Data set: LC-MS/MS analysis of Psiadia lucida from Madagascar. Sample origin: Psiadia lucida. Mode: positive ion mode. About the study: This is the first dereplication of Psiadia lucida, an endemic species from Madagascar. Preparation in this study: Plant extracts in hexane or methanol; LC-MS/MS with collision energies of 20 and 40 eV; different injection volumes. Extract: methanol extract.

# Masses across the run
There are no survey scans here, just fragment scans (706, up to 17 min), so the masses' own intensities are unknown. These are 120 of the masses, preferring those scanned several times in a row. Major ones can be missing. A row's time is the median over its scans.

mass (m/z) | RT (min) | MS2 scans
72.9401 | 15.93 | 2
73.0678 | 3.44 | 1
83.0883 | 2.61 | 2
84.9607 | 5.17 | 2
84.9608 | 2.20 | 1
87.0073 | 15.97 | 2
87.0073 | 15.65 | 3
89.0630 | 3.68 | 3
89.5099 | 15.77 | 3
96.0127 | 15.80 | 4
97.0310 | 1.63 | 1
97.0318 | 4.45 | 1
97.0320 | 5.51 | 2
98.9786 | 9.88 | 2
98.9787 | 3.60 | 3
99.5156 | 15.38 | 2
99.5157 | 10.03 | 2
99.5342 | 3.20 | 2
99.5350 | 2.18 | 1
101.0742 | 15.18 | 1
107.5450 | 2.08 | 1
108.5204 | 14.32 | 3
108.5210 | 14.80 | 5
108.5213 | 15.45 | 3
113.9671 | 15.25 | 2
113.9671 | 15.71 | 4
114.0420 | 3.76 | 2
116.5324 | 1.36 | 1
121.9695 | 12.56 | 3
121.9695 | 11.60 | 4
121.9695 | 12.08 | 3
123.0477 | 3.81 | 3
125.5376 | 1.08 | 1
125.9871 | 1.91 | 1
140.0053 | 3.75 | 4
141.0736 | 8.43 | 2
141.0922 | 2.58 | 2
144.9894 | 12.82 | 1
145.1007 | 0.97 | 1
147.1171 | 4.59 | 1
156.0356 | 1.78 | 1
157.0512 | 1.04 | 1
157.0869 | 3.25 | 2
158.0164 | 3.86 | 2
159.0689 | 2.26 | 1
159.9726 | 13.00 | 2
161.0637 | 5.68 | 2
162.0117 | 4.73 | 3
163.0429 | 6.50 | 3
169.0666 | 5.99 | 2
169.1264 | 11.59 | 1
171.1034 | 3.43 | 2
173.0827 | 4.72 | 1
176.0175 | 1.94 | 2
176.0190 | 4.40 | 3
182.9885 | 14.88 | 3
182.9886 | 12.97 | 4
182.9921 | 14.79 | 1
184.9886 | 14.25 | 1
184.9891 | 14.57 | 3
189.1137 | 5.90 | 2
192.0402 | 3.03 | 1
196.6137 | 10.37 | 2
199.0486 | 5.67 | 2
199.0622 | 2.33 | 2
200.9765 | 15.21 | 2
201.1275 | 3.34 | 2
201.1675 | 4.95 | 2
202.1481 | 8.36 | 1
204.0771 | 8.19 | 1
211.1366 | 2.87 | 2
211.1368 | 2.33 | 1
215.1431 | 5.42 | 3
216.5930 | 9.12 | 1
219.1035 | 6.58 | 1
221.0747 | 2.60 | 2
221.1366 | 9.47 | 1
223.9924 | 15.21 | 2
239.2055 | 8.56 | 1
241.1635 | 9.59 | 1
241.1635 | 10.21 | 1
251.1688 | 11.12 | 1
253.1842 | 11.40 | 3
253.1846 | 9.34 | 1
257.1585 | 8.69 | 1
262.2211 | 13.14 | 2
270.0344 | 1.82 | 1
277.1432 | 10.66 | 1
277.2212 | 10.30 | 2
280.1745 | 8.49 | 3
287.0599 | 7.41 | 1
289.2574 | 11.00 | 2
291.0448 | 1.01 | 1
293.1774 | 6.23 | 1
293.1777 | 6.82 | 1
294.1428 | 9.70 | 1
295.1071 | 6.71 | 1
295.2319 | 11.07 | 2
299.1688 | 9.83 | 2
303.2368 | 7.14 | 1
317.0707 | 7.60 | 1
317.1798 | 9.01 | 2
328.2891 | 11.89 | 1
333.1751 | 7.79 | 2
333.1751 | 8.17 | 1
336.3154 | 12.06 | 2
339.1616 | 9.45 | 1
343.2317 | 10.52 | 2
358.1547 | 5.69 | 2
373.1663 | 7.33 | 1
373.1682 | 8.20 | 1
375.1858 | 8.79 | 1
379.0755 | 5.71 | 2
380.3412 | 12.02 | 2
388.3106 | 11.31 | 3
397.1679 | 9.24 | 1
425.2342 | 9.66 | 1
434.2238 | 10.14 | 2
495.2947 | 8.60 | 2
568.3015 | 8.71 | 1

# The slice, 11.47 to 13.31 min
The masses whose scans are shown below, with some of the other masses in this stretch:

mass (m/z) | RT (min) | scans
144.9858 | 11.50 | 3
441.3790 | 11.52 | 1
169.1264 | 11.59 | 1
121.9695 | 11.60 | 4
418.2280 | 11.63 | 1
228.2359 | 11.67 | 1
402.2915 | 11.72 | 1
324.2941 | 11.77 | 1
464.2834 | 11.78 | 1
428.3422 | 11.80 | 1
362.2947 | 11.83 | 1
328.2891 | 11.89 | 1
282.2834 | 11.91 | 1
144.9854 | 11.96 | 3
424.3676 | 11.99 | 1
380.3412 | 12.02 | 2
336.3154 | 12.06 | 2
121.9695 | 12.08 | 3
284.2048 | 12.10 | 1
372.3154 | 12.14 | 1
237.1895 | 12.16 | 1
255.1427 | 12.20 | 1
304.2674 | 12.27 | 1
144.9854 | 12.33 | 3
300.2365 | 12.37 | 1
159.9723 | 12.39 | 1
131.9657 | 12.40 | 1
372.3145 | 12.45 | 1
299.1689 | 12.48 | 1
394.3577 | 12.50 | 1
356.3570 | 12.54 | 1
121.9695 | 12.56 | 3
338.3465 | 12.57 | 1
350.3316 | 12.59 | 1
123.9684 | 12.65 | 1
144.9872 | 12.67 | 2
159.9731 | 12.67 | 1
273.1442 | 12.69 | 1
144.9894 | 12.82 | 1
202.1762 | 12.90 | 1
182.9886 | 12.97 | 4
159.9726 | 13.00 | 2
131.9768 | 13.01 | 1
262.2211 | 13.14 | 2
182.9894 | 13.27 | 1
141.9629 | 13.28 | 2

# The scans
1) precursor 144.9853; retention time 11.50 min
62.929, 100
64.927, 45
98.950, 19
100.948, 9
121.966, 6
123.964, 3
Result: Reads as inorganic or metal-containing ion.

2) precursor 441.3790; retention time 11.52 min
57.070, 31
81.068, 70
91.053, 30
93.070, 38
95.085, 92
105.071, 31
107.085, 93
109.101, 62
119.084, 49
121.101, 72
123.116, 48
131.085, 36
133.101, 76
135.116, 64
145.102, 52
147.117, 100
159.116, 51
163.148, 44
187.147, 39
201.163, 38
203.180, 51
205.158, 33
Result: Tentative composition C30H49O2+. This scan alone may not settle the call.
Fragment ions: m/z 57.070 C4H9+; m/z 91.053 C7H7+; m/z 93.070 C7H9+; m/z 95.085 C7H11+; m/z 105.071 C8H9+; m/z 107.085 C8H11+; m/z 109.101 C8H13+; m/z 121.101 C9H13+; m/z 123.116 C9H15+; m/z 131.085 C10H11+; m/z 133.101 C10H13+; m/z 135.116 C10H15+; m/z 147.117 C11H15+; m/z 159.116 C12H15+; m/z 163.148 C12H19+; m/z 187.147 C14H19+; m/z 203.180 C15H23+

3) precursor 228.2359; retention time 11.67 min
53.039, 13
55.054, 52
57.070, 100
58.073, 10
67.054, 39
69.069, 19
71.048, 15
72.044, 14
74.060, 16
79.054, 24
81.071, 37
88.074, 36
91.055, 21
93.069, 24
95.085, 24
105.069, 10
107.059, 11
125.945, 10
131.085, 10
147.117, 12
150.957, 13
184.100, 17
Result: Tentatively Tetradecanamide, CCCCCCCCCCCCCC(N)=O or a related isomer (C14H29NO, [M+H]+).
Fragment ions: m/z 53.039 C4H5+; m/z 55.054 C4H7+ (C10H23NO lost); m/z 57.070 C4H9+ (C10H21NO lost); m/z 67.054 C5H7+; m/z 69.069 C5H9+ (C9H21NO lost); m/z 71.048 C4H7O+ (C10H23N lost); m/z 72.044 C3H6NO+ (C11H24 lost); m/z 74.060 C3H8NO+ (C11H22 lost); m/z 79.054 C6H7+; m/z 81.071 C6H9+; m/z 95.085 C7H11+
Candidates for C14H29NO [M+H]+, with the chance of each: Tetradecanamide, CCCCCCCCCCCCCC(N)=O: 0.44; something else: 0.56

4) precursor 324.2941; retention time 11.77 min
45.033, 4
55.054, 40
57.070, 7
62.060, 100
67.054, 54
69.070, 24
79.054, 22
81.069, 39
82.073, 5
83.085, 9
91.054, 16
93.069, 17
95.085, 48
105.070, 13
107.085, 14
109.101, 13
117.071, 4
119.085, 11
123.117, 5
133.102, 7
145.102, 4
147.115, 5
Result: A weak lead: NAE 18:2, C20H37NO2, [M+H]+.
Fragment ions: m/z 45.033 C2H5O+; m/z 55.054 C4H7+; m/z 57.070 C4H9+; m/z 62.060 C2H8NO+; m/z 67.054 C5H7+; m/z 69.070 C5H9+; m/z 79.054 C6H7+; m/z 81.069 C6H9+; m/z 83.085 C6H11+; m/z 91.054 C7H7+; m/z 93.069 C7H9+; m/z 95.085 C7H11+; m/z 105.070 C8H9+; m/z 107.085 C8H11+; m/z 109.101 C8H13+; m/z 117.071 C9H9+; m/z 119.085 C9H11+; m/z 123.117 C9H15+; m/z 133.102 C10H13+

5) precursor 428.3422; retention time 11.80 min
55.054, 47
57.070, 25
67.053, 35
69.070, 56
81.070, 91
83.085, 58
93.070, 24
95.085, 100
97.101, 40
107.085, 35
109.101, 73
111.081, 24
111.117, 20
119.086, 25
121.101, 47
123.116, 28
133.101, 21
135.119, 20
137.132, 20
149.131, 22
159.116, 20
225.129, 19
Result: Tentative composition C24H46NO5+.
Fragment ions: m/z 55.054 C4H7+; m/z 57.070 C4H9+; m/z 67.053 C5H7+; m/z 69.070 C5H9+; m/z 81.070 C6H9+; m/z 83.085 C6H11+; m/z 93.070 C7H9+; m/z 95.085 C7H11+; m/z 97.101 C7H13+; m/z 107.085 C8H11+; m/z 109.101 C8H13+; m/z 111.081 C7H11O+; m/z 111.117 C8H15+; m/z 119.086 C9H11+; m/z 121.101 C9H13+; m/z 123.116 C9H15+; m/z 133.101 C10H13+; m/z 137.132 C10H17+; m/z 159.116 C12H15+

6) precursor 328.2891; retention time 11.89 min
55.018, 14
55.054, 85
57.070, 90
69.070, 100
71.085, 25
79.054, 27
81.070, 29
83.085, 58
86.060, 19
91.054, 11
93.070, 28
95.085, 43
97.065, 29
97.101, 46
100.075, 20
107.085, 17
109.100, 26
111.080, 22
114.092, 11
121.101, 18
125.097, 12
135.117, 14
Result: Tentative composition C19H38NO3+. This scan alone may not settle the call.
Fragment ions: m/z 55.018 C3H3O+; m/z 55.054 C4H7+; m/z 57.070 C4H9+; m/z 69.070 C5H9+; m/z 71.085 C5H11+; m/z 79.054 C6H7+; m/z 81.070 C6H9+; m/z 83.085 C6H11+; m/z 86.060 C4H8NO+; m/z 91.054 C7H7+; m/z 93.070 C7H9+; m/z 95.085 C7H11+; m/z 97.065 C6H9O+; m/z 97.101 C7H13+; m/z 100.075 C5H10NO+; m/z 107.085 C8H11+; m/z 109.100 C8H13+; m/z 111.080 C7H11O+; m/z 114.092 C6H12NO+; m/z 121.101 C9H13+; m/z 125.097 C8H13O+; m/z 135.117 C10H15+

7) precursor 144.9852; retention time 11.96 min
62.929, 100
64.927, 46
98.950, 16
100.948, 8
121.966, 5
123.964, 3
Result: Reads as inorganic or metal-containing ion.

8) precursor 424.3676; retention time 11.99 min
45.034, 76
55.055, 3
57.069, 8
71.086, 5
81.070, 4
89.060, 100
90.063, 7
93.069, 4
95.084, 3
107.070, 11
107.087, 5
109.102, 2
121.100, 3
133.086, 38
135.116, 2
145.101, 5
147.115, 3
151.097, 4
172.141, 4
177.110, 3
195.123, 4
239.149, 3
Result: Tentatively Laureth-5, CCCCCCCCCCCCOCCOCCOCCOCCOCCO or a related isomer (C22H46O6, [M+NH4]+). Likely class: Organooxygen compounds. This scan alone may not settle the call.
Fragment ions: m/z 45.034 C2H5O+; m/z 57.069 C4H9+; m/z 71.086 C5H11+; m/z 81.070 C6H9+; m/z 93.069 C7H9+; m/z 107.070 C4H11O3+; m/z 145.101 C11H13+
Candidates for C22H46O6 [M+NH4]+, with the chance of each: Laureth-5, CCCCCCCCCCCCOCCOCCOCCOCCOCCO: 0.36; CCCCCCCCCCC(C)OCCOCCOCCOCCOCCO: 0.14; CCCCCCCCCC(CC)OCCOCCOCCOCCOCCO: 0.03; CCCCCCCC(CCCC)OCCOCCOCCOCCOCCO: 0.03; something else: 0.44

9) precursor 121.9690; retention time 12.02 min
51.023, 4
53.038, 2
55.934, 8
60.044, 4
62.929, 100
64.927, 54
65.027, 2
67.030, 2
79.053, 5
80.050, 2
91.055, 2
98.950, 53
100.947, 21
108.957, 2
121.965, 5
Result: Reads as inorganic or metal-containing ion.

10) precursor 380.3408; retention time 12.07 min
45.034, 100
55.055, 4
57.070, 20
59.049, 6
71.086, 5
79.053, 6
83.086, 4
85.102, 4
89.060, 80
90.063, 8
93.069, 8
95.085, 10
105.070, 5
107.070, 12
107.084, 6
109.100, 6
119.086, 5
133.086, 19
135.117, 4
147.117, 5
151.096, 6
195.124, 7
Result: Tentatively 3,6,9,12-Tetraoxatetracosan-1-ol, CCCCCCCCCCCCOCCOCCOCCOCCO or a related isomer (C20H42O5, [M+NH4]+). This scan alone may not settle the call.
Fragment ions: m/z 45.034 C2H5O+; m/z 55.055 C4H7+; m/z 57.070 C4H9+; m/z 59.049 C3H7O+; m/z 71.086 C5H11+; m/z 79.053 C6H7+; m/z 83.086 C6H11+; m/z 85.102 C6H13+; m/z 93.069 C7H9+; m/z 95.085 C7H11+; m/z 105.070 C8H9+; m/z 107.070 C4H11O3+; m/z 119.086 C9H11+; m/z 135.117 C10H15+; m/z 147.117 C11H15+; m/z 151.096 C6H15O4+; m/z 195.124 C8H19O5+ (C12H27N lost)

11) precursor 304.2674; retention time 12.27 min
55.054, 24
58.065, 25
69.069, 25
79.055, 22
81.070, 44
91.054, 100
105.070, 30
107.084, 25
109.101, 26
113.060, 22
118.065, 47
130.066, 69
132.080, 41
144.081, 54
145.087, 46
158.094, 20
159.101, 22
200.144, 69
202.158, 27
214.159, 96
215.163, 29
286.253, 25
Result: Tentative composition C20H34NO+.
Fragment ions: m/z 55.054 C4H7+; m/z 58.065 C3H8N+; m/z 69.069 C5H9+; m/z 79.055 C6H7+; m/z 81.070 C6H9+; m/z 91.054 C7H7+; m/z 105.070 C8H9+ (C12H25NO lost); m/z 109.101 C8H13+ (C12H21NO lost); m/z 118.065 C8H8N+ (C12H26O lost); m/z 130.066 C9H8N+; m/z 132.080 C9H10N+ (C11H24O lost); m/z 144.081 C10H10N+; m/z 286.253 C20H32N+ (H2O lost)

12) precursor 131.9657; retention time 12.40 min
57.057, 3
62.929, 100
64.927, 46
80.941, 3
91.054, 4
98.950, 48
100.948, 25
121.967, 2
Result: Reads as inorganic or metal-containing ion.

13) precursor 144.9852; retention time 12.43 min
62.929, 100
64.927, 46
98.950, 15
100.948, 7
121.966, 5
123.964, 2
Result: Reads as inorganic or metal-containing ion.

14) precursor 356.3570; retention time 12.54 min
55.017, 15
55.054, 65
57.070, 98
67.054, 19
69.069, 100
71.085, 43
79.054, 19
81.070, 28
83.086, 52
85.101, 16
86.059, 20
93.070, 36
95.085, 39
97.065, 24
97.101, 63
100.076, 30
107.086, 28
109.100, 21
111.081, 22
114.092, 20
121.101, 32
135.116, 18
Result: C22H46NO2+; most likely C22H45NO2 as [M+H]+. No structure assigned. Likely class: Fatty Acyls.
Fragment ions: m/z 55.017 C3H3O+; m/z 55.054 C4H7+; m/z 57.070 C4H9+; m/z 67.054 C5H7+; m/z 69.069 C5H9+; m/z 71.085 C5H11+; m/z 79.054 C6H7+; m/z 81.070 C6H9+; m/z 83.086 C6H11+; m/z 85.101 C6H13+; m/z 86.059 C4H8NO+; m/z 93.070 C7H9+; m/z 95.085 C7H11+; m/z 97.065 C6H9O+; m/z 97.101 C7H13+; m/z 100.076 C5H10NO+; m/z 107.086 C8H11+; m/z 109.100 C8H13+; m/z 111.081 C7H11O+; m/z 114.092 C6H12NO+; m/z 121.101 C9H13+; m/z 135.116 C10H15+

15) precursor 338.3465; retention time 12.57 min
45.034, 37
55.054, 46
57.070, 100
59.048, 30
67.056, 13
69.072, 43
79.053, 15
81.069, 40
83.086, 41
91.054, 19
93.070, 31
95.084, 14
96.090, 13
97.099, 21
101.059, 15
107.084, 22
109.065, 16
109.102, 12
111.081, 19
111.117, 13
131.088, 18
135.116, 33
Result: Tentative composition C22H44NO+. Another ion of the same compound would help confirm this.
Fragment ions: m/z 45.034 C2H5O+; m/z 55.054 C4H7+; m/z 57.070 C4H9+; m/z 79.053 C6H7+; m/z 81.069 C6H9+; m/z 83.086 C6H11+; m/z 91.054 C7H7+; m/z 93.070 C7H9+; m/z 109.065 C7H9O+; m/z 111.081 C7H11O+; m/z 111.117 C8H15+; m/z 135.116 C10H15+

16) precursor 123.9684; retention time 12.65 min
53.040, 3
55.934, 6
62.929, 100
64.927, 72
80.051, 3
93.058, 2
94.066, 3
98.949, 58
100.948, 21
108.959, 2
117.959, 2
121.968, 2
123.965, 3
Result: Reads as inorganic or metal-containing ion.

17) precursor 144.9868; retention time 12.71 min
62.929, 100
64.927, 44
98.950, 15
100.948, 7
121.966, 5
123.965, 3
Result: Reads as inorganic or metal-containing ion.

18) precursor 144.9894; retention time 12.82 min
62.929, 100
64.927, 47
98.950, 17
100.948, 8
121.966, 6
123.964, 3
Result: Reads as inorganic or metal-containing ion.

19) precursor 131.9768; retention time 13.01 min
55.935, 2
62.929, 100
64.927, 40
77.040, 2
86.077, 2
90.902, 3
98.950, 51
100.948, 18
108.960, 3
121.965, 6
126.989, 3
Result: Reads as inorganic or metal-containing ion.

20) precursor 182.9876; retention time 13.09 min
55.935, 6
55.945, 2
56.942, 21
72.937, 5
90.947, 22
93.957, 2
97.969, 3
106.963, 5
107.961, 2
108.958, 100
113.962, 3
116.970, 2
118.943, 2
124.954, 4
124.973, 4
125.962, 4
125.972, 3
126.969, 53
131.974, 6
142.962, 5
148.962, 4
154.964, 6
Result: Reads as inorganic or metal-containing ion.

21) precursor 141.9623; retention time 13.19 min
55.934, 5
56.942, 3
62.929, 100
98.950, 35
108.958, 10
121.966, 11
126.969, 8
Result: Reads as inorganic or metal-containing ion.

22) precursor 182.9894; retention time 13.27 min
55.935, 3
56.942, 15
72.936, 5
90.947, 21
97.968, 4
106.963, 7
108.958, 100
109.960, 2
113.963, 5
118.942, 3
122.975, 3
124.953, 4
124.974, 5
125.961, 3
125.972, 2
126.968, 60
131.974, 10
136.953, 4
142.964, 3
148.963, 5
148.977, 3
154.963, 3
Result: Reads as inorganic or metal-containing ion.

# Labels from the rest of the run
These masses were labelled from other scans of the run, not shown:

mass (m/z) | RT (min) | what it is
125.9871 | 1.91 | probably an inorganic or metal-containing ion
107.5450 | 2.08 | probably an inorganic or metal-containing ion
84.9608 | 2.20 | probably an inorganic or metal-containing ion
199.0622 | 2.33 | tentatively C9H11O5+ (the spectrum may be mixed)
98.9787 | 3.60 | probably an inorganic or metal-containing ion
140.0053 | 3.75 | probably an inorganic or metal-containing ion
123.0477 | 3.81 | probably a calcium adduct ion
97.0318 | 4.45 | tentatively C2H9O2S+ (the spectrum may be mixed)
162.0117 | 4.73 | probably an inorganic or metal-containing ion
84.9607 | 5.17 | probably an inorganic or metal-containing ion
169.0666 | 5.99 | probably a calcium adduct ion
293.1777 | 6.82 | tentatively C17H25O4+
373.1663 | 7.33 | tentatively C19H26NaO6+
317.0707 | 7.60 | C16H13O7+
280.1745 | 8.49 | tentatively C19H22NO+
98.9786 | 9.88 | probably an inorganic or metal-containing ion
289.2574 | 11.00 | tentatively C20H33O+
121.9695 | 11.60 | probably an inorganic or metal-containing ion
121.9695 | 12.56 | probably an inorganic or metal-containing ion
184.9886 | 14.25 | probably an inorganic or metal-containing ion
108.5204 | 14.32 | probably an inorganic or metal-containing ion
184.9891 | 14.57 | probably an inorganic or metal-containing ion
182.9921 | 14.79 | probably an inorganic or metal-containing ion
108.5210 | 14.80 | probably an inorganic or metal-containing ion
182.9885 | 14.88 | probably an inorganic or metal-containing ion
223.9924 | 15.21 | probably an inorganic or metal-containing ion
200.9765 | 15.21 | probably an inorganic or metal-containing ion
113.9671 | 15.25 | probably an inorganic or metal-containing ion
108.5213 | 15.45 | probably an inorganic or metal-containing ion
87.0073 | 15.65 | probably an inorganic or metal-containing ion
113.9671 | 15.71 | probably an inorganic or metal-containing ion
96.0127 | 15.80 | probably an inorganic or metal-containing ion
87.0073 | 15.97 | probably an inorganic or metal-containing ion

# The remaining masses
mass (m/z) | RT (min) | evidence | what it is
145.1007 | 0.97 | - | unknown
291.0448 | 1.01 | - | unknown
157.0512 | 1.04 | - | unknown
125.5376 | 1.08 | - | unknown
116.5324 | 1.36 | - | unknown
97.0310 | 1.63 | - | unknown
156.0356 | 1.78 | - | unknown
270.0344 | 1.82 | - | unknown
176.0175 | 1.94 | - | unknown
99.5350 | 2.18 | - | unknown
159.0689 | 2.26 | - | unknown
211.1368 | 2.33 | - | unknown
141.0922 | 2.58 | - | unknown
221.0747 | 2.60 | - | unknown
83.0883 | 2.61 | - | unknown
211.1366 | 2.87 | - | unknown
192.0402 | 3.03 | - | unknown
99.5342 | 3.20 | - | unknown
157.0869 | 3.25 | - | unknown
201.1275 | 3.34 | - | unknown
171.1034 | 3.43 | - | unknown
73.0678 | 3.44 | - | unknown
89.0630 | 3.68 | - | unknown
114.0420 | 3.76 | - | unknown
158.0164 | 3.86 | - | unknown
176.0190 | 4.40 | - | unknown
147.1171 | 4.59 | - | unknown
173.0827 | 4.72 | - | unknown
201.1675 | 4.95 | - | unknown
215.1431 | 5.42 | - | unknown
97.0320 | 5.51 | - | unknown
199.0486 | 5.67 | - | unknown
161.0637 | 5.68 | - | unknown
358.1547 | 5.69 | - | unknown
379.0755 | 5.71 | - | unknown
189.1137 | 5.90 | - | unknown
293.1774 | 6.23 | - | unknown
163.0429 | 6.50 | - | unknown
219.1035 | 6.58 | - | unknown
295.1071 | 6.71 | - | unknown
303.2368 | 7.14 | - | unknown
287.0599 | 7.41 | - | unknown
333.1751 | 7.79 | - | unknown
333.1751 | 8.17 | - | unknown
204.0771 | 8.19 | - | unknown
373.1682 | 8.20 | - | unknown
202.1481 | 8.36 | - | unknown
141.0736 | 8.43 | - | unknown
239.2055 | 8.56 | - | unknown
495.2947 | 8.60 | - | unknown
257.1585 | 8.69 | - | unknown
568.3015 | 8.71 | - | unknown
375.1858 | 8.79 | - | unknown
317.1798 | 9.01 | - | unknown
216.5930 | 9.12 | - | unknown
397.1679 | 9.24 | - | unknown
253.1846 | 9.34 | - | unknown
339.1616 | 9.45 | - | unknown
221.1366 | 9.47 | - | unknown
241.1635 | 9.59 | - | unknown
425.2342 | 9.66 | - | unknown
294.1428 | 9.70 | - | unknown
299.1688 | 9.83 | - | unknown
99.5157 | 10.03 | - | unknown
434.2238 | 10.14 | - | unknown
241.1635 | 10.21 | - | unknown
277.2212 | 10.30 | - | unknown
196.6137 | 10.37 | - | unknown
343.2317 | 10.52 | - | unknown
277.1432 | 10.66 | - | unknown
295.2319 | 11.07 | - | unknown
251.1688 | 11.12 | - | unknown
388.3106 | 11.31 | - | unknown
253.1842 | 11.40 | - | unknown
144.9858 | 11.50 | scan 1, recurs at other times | probably an inorganic or metal-containing ion (perhaps background, or a peak's tail)
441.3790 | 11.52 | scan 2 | tentatively C30H49O2+
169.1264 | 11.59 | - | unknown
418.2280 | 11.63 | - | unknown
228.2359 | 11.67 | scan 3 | tentatively Tetradecanamide or an isomer, C14H29NO [M+H]+, usually a lab contaminant
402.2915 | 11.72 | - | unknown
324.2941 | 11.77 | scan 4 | tentatively NAE 18:2, C20H37NO2 [M+H]+
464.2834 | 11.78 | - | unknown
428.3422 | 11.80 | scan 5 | tentatively C24H46NO5+
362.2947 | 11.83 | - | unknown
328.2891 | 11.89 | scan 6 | tentatively C19H38NO3+
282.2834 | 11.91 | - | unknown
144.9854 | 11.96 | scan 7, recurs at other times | probably an inorganic or metal-containing ion (perhaps background, or a peak's tail)
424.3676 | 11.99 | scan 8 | tentatively Laureth-5 or an isomer, C22H46O6 [M+NH4]+, usually a lab contaminant
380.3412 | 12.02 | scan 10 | tentatively 3,6,9,12-Tetraoxatetracosan-1-ol or an isomer, C20H42O5 [M+NH4]+, usually a lab contaminant
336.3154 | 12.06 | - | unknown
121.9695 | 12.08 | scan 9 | probably an inorganic or metal-containing ion
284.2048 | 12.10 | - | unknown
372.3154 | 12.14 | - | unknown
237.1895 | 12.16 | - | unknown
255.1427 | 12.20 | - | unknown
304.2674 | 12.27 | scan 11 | tentatively C20H34NO+
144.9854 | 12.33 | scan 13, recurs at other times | probably an inorganic or metal-containing ion (perhaps background, or a peak's tail)
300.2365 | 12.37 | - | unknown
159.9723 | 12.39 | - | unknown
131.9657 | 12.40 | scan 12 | probably an inorganic or metal-containing ion
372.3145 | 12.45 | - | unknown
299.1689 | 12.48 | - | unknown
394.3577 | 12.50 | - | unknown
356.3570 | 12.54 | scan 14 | probably C22H45NO2 [M+H]+
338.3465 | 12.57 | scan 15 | tentatively C22H44NO+
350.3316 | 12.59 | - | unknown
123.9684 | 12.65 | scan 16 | probably an inorganic or metal-containing ion
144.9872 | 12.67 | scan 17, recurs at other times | probably an inorganic or metal-containing ion (perhaps background, or a peak's tail)
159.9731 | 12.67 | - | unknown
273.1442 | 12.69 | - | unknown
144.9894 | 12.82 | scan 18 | probably an inorganic or metal-containing ion
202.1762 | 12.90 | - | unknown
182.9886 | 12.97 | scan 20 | probably an inorganic or metal-containing ion
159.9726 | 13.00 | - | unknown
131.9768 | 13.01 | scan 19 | probably an inorganic or metal-containing ion
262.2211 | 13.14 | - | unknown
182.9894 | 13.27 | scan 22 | probably an inorganic or metal-containing ion
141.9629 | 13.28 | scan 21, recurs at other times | probably an inorganic or metal-containing ion (perhaps background, or a peak's tail)
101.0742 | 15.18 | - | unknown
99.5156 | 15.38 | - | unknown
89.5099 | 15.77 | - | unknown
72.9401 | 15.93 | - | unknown